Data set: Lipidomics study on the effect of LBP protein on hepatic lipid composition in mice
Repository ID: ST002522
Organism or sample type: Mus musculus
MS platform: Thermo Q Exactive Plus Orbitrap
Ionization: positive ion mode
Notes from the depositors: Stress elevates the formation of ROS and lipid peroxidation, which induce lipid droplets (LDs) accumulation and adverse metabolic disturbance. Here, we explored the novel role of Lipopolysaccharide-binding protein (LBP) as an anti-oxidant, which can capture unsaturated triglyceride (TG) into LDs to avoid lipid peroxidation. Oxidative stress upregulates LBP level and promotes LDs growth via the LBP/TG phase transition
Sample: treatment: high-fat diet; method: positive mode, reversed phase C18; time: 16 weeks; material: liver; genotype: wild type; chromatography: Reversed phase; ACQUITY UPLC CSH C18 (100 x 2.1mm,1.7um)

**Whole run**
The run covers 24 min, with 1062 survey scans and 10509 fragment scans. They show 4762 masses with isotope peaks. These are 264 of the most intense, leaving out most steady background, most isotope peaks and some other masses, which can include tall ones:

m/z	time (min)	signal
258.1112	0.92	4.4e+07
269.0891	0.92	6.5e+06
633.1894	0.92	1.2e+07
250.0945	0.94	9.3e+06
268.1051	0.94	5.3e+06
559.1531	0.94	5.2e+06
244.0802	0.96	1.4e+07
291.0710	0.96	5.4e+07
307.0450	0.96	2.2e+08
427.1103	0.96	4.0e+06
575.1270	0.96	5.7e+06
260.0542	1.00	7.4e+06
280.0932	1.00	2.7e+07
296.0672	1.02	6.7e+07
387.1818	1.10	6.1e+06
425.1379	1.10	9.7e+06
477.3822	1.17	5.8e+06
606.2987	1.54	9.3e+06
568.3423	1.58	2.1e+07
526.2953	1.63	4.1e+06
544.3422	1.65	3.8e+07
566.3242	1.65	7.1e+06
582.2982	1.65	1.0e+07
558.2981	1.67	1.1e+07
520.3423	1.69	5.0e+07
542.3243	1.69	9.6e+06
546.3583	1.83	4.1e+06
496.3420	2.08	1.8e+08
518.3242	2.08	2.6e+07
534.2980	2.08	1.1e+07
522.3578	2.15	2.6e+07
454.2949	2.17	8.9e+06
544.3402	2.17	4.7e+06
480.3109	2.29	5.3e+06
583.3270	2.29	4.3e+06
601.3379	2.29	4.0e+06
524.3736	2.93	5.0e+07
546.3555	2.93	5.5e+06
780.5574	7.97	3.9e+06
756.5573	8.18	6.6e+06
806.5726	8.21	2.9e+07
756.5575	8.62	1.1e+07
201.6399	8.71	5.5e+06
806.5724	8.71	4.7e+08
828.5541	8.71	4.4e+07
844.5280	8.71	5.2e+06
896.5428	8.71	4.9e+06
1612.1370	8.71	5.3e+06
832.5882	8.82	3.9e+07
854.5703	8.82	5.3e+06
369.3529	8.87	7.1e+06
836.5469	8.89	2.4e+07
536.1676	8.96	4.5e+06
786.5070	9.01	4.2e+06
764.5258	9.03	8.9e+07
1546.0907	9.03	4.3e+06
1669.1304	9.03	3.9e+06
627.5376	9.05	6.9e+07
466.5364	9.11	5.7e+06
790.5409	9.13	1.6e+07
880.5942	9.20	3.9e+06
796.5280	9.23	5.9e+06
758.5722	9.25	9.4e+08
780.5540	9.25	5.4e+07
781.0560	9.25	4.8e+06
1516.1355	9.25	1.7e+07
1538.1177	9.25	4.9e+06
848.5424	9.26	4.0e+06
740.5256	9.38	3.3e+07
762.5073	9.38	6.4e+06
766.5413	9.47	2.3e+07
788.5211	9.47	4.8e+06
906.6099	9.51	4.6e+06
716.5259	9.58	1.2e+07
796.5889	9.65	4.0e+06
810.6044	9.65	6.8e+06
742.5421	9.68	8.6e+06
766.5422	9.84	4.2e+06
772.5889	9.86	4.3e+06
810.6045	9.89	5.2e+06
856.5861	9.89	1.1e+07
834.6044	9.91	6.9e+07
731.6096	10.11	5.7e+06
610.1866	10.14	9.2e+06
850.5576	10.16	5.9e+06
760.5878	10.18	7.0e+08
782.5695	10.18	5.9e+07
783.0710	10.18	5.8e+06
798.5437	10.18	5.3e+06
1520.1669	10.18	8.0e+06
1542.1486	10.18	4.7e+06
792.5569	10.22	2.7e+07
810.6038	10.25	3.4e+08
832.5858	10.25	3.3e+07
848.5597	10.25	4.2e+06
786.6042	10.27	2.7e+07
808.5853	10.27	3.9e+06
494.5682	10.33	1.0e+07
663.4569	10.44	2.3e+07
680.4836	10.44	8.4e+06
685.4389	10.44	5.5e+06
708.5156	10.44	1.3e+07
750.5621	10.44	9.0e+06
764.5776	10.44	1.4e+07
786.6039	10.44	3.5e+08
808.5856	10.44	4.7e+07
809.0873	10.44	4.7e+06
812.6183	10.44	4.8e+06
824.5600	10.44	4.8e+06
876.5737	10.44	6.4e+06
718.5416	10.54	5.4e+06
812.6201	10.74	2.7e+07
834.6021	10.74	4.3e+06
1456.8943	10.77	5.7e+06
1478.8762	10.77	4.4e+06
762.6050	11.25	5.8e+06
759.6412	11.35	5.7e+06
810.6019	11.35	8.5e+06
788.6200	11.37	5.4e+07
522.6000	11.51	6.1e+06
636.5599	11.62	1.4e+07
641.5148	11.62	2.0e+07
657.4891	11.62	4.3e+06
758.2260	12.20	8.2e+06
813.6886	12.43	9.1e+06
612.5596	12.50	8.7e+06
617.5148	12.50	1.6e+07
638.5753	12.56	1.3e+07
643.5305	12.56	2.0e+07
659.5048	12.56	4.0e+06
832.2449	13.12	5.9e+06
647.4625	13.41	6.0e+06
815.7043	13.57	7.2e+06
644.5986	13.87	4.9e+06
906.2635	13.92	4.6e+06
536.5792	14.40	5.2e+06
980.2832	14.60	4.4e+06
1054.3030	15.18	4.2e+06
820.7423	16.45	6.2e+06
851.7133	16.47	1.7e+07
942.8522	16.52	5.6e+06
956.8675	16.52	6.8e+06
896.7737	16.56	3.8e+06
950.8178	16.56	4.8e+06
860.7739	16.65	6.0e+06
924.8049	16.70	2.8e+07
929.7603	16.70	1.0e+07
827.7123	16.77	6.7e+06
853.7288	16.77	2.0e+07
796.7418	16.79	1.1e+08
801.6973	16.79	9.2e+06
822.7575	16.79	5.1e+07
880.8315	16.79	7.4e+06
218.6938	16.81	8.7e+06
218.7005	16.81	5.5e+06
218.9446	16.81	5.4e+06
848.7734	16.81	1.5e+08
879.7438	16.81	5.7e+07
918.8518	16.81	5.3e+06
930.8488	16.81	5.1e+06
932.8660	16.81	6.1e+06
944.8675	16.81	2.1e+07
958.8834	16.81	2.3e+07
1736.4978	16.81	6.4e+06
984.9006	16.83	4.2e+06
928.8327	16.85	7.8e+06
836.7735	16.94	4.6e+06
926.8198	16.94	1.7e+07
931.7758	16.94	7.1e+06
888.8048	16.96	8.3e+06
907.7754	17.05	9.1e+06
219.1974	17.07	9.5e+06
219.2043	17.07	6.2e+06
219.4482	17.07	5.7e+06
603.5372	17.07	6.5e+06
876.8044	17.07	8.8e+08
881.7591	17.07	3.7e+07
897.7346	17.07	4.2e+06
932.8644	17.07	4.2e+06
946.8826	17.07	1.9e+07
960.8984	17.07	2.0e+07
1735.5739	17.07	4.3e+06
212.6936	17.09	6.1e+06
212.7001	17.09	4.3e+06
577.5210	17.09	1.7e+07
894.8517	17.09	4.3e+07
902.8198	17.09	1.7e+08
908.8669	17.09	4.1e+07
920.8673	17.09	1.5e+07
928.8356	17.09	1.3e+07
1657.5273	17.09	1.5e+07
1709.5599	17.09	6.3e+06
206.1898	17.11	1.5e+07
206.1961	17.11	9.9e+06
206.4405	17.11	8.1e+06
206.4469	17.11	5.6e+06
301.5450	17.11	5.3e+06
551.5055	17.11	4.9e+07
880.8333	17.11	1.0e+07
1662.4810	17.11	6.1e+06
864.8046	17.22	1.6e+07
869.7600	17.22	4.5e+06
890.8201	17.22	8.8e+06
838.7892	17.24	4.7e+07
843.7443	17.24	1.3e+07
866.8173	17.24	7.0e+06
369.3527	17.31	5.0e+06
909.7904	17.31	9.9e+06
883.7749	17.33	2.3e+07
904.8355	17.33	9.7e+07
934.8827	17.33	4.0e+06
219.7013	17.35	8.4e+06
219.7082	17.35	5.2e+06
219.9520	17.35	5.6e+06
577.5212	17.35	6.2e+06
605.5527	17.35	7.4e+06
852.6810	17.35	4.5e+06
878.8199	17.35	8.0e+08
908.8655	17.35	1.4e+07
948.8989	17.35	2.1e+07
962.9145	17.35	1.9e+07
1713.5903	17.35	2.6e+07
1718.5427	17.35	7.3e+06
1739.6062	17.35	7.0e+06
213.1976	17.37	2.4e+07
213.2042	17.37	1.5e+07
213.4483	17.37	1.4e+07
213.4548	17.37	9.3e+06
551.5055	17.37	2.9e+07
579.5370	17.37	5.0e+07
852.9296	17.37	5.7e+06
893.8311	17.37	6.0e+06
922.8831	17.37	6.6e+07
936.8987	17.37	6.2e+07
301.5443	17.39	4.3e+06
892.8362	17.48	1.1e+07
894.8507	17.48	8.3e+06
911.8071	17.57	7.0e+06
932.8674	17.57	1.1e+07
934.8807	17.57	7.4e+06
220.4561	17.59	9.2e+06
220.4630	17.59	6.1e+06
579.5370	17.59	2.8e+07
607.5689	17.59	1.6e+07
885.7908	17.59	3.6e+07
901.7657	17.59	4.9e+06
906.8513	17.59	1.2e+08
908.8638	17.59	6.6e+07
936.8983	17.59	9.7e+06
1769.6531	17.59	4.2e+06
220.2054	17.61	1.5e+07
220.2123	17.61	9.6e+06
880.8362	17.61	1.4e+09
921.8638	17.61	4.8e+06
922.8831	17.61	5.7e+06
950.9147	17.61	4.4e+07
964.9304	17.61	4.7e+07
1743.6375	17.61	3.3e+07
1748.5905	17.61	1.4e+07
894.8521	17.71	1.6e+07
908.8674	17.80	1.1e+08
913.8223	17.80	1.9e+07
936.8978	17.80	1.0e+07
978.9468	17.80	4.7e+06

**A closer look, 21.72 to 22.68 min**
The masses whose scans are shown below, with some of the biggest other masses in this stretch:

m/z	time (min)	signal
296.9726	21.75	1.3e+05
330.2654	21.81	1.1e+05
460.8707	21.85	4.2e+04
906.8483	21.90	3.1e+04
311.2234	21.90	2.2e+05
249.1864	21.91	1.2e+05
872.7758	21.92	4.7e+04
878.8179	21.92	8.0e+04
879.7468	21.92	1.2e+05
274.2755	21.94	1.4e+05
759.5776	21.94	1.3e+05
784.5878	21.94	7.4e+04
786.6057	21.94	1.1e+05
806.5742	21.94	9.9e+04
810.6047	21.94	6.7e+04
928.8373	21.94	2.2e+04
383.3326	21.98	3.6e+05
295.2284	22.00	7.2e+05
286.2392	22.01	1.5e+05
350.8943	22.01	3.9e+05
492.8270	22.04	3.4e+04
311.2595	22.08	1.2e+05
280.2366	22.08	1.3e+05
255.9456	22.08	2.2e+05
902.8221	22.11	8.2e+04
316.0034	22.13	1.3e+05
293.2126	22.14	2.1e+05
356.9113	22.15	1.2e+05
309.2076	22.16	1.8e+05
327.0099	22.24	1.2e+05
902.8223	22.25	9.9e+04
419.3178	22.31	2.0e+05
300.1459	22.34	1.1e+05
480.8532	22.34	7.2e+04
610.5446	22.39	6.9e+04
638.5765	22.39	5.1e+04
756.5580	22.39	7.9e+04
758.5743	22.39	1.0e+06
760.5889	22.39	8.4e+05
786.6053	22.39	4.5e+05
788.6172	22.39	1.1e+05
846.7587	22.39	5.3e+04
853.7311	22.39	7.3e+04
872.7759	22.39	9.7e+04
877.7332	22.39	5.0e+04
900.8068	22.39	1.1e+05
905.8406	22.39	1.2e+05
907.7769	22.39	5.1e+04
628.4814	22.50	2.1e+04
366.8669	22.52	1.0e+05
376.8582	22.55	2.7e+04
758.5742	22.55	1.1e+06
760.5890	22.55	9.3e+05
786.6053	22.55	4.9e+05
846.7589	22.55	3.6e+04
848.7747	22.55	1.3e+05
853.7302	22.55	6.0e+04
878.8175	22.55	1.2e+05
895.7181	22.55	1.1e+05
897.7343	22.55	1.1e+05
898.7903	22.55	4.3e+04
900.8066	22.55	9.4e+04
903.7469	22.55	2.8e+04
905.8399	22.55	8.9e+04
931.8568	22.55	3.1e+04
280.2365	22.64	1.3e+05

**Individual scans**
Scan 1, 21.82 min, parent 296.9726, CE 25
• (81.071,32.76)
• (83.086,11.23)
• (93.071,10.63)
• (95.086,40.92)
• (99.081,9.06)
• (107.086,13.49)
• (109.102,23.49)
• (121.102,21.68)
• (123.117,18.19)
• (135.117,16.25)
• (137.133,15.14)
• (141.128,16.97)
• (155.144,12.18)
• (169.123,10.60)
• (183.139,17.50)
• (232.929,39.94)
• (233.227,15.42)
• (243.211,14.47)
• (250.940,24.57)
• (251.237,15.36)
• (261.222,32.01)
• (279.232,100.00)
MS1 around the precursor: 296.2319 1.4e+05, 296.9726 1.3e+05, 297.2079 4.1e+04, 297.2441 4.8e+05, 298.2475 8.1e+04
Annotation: Fragments with one fitting formula: 95.086 C7H11+, 93.071 C7H9+, 83.086 C6H11+, 81.071 C6H9+. No formula scored well. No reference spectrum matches. The spectrum may be mixed.

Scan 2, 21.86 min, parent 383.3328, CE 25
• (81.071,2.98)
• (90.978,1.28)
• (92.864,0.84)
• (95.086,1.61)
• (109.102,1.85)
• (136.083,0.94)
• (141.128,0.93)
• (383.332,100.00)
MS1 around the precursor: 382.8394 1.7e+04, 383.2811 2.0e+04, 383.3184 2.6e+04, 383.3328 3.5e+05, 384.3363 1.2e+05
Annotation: Tentative composition C27H43O+. Confidence 0.83.
Chance of each structure: 3,5-cholestadien-7-one, CC(C)CCCC(C)C1CCC2C3C(=O)C=C4C=CCCC4(C)C3CCC12C as [M+H]+, p=31% | CC(C)CCCC(C)C1CCC2C3C(C=O)=C4C=CCCC4(C)C3CCC12C as [M+H]+, p=13% | 7-Oxocholesterol, CC(C)CCCC(C)C1CCC2C3C(=O)C=C4CC(O)CCC4(C)C3CCC12C as [M+H-H2O]+, p=5% | something else, p=51%
Peaks: m/z 81.071 C6H9+ | m/z 95.086 C7H11+ | m/z 109.102 C8H13+ | m/z 141.128 C9H17O+ | m/z 383.332 C27H43O+ (precursor)

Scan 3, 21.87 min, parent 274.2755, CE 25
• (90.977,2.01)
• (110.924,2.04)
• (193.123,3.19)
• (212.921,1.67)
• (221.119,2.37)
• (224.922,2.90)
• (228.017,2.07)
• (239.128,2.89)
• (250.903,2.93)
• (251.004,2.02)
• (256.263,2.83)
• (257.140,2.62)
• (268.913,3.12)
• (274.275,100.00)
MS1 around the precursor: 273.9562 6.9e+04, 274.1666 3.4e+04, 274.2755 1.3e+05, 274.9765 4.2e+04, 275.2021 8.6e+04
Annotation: Tentative composition C16H36NO2+. The spectrum may be mixed.

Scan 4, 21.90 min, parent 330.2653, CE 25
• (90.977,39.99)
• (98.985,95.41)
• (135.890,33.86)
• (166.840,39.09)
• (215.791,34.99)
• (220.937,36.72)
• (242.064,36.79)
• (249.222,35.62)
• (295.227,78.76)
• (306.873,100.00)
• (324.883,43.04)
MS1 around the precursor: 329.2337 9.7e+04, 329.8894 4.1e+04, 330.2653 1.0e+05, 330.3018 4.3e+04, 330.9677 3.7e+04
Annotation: Tentative composition C18H36NO4+. Some main peaks are unassigned, so the spectrum may be mixed. The spectrum may be mixed.

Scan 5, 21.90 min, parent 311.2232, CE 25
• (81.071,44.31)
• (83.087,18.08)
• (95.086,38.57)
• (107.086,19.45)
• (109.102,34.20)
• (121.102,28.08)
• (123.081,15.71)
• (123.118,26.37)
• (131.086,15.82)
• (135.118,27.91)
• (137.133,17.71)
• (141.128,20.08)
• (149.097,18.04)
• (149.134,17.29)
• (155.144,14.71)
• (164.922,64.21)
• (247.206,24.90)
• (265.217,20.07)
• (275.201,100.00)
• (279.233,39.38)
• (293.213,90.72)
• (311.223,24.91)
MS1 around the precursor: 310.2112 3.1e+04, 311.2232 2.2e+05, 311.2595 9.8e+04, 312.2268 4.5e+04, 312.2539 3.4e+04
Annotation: Ion formula C18H31O4+; adduct and structure open. Confidence 1.00.
Peaks: m/z 81.071 C6H9+ | m/z 83.087 C6H11+ | m/z 95.086 C7H11+ | m/z 107.086 C8H11+ | m/z 109.102 C8H13+ | m/z 121.102 C9H13+ | m/z 123.081 C8H11O+ | m/z 123.118 C9H15+ | m/z 131.086 C10H11+ | m/z 135.118 C10H15+ | m/z 137.133 C10H17+ | m/z 141.128 C9H17O+ | m/z 149.097 C10H13O+ | m/z 149.134 C11H17+ | m/z 155.144 C10H19O+ | m/z 265.217 C17H29O2+ (loss of CH2O2) | m/z 293.213 C18H29O3+ (loss of H2O) | m/z 311.223 C18H31O4+ (precursor)

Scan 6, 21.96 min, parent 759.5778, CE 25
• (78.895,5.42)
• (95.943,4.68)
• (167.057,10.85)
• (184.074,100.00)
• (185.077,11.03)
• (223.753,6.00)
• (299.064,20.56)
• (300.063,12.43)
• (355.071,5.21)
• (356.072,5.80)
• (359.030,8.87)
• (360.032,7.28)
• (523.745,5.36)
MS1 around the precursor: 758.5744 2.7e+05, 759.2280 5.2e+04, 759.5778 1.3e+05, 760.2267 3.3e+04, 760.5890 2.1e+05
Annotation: Likely the lipid PC 34:2 (C42H80NO8P, [M+H]+). What was isolated is the M+1 isotope of that ion. Confidence 0.80.

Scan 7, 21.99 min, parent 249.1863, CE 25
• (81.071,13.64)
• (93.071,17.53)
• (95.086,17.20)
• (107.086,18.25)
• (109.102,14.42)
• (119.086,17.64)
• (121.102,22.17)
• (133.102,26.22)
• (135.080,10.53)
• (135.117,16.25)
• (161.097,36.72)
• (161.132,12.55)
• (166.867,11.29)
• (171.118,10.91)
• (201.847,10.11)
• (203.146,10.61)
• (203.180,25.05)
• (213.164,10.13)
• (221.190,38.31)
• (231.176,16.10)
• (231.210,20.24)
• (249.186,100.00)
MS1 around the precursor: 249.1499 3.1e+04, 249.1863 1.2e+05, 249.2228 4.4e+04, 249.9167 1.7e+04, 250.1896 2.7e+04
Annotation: Ion formula C16H25O2+; adduct and structure open. Confidence 1.00.
Peaks: m/z 81.071 C6H9+ | m/z 93.071 C7H9+ | m/z 95.086 C7H11+ | m/z 107.086 C8H11+ | m/z 109.102 C8H13+ | m/z 119.086 C9H11+ | m/z 121.102 C9H13+ | m/z 133.102 C10H13+ | m/z 135.117 C10H15+ | m/z 161.097 C11H13O+ (loss of C5H12O) | m/z 171.118 C13H15+ | m/z 203.146 C14H19O+ (loss of C2H6O) | m/z 231.176 C16H23O+ (loss of H2O) | m/z 249.186 C16H25O2+ (precursor)

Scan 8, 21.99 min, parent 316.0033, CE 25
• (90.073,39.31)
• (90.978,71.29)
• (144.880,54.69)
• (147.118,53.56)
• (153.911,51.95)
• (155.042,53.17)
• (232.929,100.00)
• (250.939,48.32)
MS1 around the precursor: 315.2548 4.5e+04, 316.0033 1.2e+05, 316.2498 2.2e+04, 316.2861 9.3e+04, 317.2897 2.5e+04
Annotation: Likely inorganic or metal-containing ion. Confidence 0.65. The spectrum may be mixed.

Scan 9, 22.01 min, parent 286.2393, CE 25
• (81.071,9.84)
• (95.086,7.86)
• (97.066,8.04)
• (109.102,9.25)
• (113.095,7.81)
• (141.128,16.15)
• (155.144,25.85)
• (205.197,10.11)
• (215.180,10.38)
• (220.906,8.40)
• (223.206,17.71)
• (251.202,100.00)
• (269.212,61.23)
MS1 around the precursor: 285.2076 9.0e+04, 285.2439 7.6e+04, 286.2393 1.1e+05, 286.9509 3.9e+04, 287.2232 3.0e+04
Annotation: Likely formula C16H28O3 ([M+NH4]+, ion C16H32NO3+). Confidence 0.85.
Peaks: m/z 81.071 C6H9+ | m/z 95.086 C7H11+ | m/z 97.066 C6H9O+ | m/z 109.102 C8H13+ | m/z 141.128 C9H17O+ | m/z 155.144 C10H19O+ | m/z 205.197 C15H25+ | m/z 215.180 C16H23+ | m/z 251.202 C16H27O2+ (loss of H2O + NH3)

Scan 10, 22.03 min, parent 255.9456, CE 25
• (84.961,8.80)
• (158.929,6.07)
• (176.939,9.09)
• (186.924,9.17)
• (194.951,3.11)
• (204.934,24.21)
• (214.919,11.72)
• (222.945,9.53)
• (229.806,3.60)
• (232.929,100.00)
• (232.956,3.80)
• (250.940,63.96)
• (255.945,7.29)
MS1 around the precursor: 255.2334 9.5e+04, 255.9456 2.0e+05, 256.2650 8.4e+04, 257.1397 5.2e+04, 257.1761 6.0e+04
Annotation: Likely inorganic or metal-containing ion. Confidence 0.80.

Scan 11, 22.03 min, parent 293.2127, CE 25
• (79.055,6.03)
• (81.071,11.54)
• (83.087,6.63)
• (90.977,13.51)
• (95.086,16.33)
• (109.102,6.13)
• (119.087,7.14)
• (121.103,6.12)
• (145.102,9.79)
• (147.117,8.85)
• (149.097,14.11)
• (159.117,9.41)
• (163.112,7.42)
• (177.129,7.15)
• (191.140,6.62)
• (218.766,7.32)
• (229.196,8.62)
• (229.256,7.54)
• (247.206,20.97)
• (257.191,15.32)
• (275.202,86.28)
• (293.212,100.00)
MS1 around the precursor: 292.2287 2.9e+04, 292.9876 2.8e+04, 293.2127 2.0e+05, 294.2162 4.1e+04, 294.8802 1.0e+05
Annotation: Fragments with one fitting formula: 149.097 C10H13O+, 145.102 C11H13+, 121.103 C9H13+, 119.087 C9H11+, 109.102 C8H13+, 95.086 C7H11+, 83.087 C6H11+, 81.071 C6H9+, 79.055 C6H7+. No formula scored well. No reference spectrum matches.

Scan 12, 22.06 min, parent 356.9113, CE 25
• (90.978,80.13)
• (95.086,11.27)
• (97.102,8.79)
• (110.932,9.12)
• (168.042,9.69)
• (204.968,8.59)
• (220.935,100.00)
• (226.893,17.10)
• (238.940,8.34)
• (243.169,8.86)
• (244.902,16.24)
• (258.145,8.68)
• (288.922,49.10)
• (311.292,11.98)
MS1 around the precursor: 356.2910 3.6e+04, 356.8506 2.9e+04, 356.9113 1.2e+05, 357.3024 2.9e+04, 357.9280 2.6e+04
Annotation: Fragments with one fitting formula: 97.102 C7H13+, 95.086 C7H11+. No formula scored well. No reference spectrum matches.

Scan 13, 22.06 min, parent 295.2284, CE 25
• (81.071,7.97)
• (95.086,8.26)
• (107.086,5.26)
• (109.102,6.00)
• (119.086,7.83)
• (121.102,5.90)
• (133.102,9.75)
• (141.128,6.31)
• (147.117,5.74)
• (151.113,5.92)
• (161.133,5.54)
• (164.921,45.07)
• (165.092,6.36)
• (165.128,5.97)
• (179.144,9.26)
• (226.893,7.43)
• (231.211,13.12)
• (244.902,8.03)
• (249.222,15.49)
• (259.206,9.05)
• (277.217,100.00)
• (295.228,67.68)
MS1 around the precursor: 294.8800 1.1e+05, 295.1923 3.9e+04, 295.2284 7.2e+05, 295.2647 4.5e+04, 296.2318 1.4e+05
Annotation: Likely formula C18H30O3 ([M+H]+, ion C18H31O3+).

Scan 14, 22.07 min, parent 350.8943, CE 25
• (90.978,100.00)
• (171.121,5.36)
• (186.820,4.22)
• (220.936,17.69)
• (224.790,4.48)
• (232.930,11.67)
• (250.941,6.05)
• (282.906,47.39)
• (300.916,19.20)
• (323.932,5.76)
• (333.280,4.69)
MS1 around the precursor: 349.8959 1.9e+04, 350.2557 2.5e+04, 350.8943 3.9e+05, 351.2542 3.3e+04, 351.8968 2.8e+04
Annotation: Likely inorganic or metal-containing ion. Confidence 0.80.

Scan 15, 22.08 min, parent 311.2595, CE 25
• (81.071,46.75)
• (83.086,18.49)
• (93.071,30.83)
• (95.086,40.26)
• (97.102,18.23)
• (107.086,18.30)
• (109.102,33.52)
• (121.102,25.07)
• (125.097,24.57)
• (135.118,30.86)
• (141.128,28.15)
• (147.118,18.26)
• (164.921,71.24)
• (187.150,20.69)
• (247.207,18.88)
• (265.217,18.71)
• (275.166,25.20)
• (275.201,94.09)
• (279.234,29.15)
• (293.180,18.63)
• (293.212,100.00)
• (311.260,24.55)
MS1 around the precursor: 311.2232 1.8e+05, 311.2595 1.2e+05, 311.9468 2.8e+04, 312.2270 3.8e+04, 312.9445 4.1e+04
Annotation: Fragments with one fitting formula: 135.118 C10H15+, 125.097 C8H13O+, 121.102 C9H13+, 109.102 C8H13+, 107.086 C8H11+, 97.102 C7H13+, 95.086 C7H11+, 93.071 C7H9+, 83.086 C6H11+, 81.071 C6H9+. No formula scored well. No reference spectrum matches. The spectrum may be mixed.

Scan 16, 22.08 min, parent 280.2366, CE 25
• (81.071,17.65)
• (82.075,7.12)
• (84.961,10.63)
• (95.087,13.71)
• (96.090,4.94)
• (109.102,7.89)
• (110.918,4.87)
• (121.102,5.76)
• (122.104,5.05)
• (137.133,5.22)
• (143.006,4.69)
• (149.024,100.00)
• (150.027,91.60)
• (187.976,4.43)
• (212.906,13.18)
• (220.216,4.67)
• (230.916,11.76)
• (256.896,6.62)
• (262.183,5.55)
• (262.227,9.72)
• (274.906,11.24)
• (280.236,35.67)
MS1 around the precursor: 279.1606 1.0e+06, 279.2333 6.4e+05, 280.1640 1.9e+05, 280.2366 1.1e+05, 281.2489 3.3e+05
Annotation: Ion formula C18H31O2+; adduct and structure open. What was isolated is the M+1 isotope of that ion. The spectrum may be mixed.

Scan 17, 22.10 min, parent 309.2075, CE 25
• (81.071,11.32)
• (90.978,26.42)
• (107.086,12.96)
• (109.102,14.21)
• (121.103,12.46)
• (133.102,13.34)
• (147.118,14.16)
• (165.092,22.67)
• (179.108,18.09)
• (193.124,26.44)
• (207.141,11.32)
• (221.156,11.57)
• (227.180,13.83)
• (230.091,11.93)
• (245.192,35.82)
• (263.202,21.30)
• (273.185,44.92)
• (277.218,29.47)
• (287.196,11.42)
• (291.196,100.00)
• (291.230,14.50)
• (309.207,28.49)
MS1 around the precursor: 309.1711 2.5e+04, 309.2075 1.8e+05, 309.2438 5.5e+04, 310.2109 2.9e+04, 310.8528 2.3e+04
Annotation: Ion formula C18H29O4+; adduct and structure open.

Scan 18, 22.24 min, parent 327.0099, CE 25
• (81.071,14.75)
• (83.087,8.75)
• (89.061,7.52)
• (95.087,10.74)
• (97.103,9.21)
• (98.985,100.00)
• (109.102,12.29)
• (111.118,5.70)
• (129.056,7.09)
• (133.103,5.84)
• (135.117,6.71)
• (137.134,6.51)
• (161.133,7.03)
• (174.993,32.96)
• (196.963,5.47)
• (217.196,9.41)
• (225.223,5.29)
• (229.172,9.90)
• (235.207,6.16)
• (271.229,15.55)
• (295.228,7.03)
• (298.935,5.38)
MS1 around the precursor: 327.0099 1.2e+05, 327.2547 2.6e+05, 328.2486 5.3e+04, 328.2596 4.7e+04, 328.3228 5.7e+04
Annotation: Likely formula C9H18Cl3O4P ([M+H]+, ion C9H19Cl3O4P+). The spectrum may be mixed.

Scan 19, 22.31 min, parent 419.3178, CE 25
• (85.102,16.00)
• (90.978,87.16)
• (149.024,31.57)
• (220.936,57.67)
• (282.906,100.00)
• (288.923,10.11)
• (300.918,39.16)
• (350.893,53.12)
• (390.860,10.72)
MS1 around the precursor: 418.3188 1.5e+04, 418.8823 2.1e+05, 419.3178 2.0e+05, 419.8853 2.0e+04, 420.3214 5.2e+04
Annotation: Ion formula C26H43O4+; adduct and structure open. Some main peaks are unassigned, so the spectrum may be mixed. The spectrum may be mixed.

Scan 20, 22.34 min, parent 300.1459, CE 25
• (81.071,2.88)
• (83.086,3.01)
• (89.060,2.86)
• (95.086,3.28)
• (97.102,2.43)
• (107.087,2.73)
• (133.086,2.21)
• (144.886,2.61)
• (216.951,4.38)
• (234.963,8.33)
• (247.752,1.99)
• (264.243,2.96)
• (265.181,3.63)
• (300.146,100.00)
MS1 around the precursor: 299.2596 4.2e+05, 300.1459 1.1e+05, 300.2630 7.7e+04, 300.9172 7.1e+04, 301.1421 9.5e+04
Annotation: Tentative composition C14H22NO6+. The call may need more than this one scan. The spectrum may be mixed.

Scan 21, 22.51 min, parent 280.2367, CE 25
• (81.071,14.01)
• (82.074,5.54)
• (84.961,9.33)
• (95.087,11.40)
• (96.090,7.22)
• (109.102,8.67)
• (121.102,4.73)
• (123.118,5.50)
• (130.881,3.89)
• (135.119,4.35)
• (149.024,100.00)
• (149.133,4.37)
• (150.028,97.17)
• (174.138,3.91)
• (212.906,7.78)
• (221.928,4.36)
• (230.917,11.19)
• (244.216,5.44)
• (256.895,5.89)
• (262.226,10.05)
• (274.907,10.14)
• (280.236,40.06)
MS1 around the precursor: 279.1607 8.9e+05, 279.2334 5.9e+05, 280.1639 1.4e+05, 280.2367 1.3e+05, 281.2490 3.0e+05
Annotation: Ion formula C18H31O2+; adduct and structure open. What was isolated is the M+1 isotope of that ion. The spectrum may be mixed.

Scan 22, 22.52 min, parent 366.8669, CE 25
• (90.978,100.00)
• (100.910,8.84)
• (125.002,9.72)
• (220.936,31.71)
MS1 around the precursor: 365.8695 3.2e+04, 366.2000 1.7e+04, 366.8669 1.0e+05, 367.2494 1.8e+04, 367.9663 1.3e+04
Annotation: Likely inorganic or metal-containing ion. Confidence 0.65.

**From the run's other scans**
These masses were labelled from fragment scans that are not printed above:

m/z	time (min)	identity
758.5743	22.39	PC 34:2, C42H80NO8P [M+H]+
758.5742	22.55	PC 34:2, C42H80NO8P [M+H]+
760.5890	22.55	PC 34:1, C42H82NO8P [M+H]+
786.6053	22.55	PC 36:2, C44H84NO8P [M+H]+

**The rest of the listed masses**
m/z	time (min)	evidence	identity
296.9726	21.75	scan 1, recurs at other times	unlabelled (perhaps background, or a peak's tail)
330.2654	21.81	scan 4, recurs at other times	tentatively C18H36NO4+ (the spectrum may be mixed) (perhaps background, or a peak's tail)
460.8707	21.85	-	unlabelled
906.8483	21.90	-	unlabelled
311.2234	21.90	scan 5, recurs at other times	C18H31O4+ (perhaps background, or a peak's tail)
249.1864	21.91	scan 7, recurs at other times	C16H25O2+ (perhaps background, or a peak's tail)
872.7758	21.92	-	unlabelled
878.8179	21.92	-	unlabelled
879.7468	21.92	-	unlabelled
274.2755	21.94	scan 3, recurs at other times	tentatively C16H36NO2+ (the spectrum may be mixed) (perhaps background, or a peak's tail)
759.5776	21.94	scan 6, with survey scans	probably an isotope peak of 758.5742
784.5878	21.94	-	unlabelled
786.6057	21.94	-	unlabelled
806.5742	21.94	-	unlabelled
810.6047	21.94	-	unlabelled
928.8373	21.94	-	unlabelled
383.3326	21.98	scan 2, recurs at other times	tentatively C27H43O+ (perhaps background, or a peak's tail)
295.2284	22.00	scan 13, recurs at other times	probably C18H30O3 [M+H]+ (perhaps background, or a peak's tail)
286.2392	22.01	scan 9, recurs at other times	probably C16H28O3 [M+NH4]+ (perhaps background, or a peak's tail)
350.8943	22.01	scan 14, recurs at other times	probably an inorganic or metal-containing ion (perhaps background, or a peak's tail)
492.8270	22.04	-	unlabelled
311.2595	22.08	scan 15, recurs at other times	unlabelled (perhaps background, or a peak's tail)
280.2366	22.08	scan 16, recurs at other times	perhaps an isotope peak of C18H31O2+ (perhaps background, or a peak's tail)
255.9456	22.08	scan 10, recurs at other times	probably an inorganic or metal-containing ion (perhaps background, or a peak's tail)
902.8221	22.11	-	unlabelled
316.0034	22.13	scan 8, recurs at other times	probably an inorganic or metal-containing ion (perhaps background, or a peak's tail)
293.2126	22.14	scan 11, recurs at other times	unlabelled (perhaps background, or a peak's tail)
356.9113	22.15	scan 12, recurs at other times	unlabelled (perhaps background, or a peak's tail)
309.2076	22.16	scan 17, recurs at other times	probably C18H29O4+ (perhaps background, or a peak's tail)
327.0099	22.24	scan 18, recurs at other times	probably C9H18Cl3O4P [M+H]+ (the spectrum may be mixed) (perhaps background, or a peak's tail)
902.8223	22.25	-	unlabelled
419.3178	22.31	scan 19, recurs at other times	probably C26H43O4+ (the spectrum may be mixed) (perhaps background, or a peak's tail)
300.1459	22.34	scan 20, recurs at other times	tentatively C14H22NO6+ (the spectrum may be mixed) (perhaps background, or a peak's tail)
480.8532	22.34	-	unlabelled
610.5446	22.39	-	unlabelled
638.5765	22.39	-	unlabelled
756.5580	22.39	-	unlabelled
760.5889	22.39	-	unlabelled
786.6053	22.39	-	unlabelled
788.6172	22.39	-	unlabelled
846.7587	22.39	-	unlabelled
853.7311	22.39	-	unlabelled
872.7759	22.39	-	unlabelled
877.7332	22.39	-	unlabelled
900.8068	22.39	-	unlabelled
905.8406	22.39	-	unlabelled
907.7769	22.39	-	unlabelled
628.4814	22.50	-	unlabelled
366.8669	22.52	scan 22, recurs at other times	probably an inorganic or metal-containing ion (perhaps background, or a peak's tail)
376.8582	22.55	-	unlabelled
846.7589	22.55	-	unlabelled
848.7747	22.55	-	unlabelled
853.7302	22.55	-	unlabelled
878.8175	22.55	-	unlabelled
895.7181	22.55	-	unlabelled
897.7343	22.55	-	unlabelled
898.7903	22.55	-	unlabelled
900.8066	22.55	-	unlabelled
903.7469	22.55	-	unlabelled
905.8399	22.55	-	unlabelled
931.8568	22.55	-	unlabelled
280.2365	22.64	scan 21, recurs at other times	perhaps an isotope peak of C18H31O2+ (perhaps background, or a peak's tail)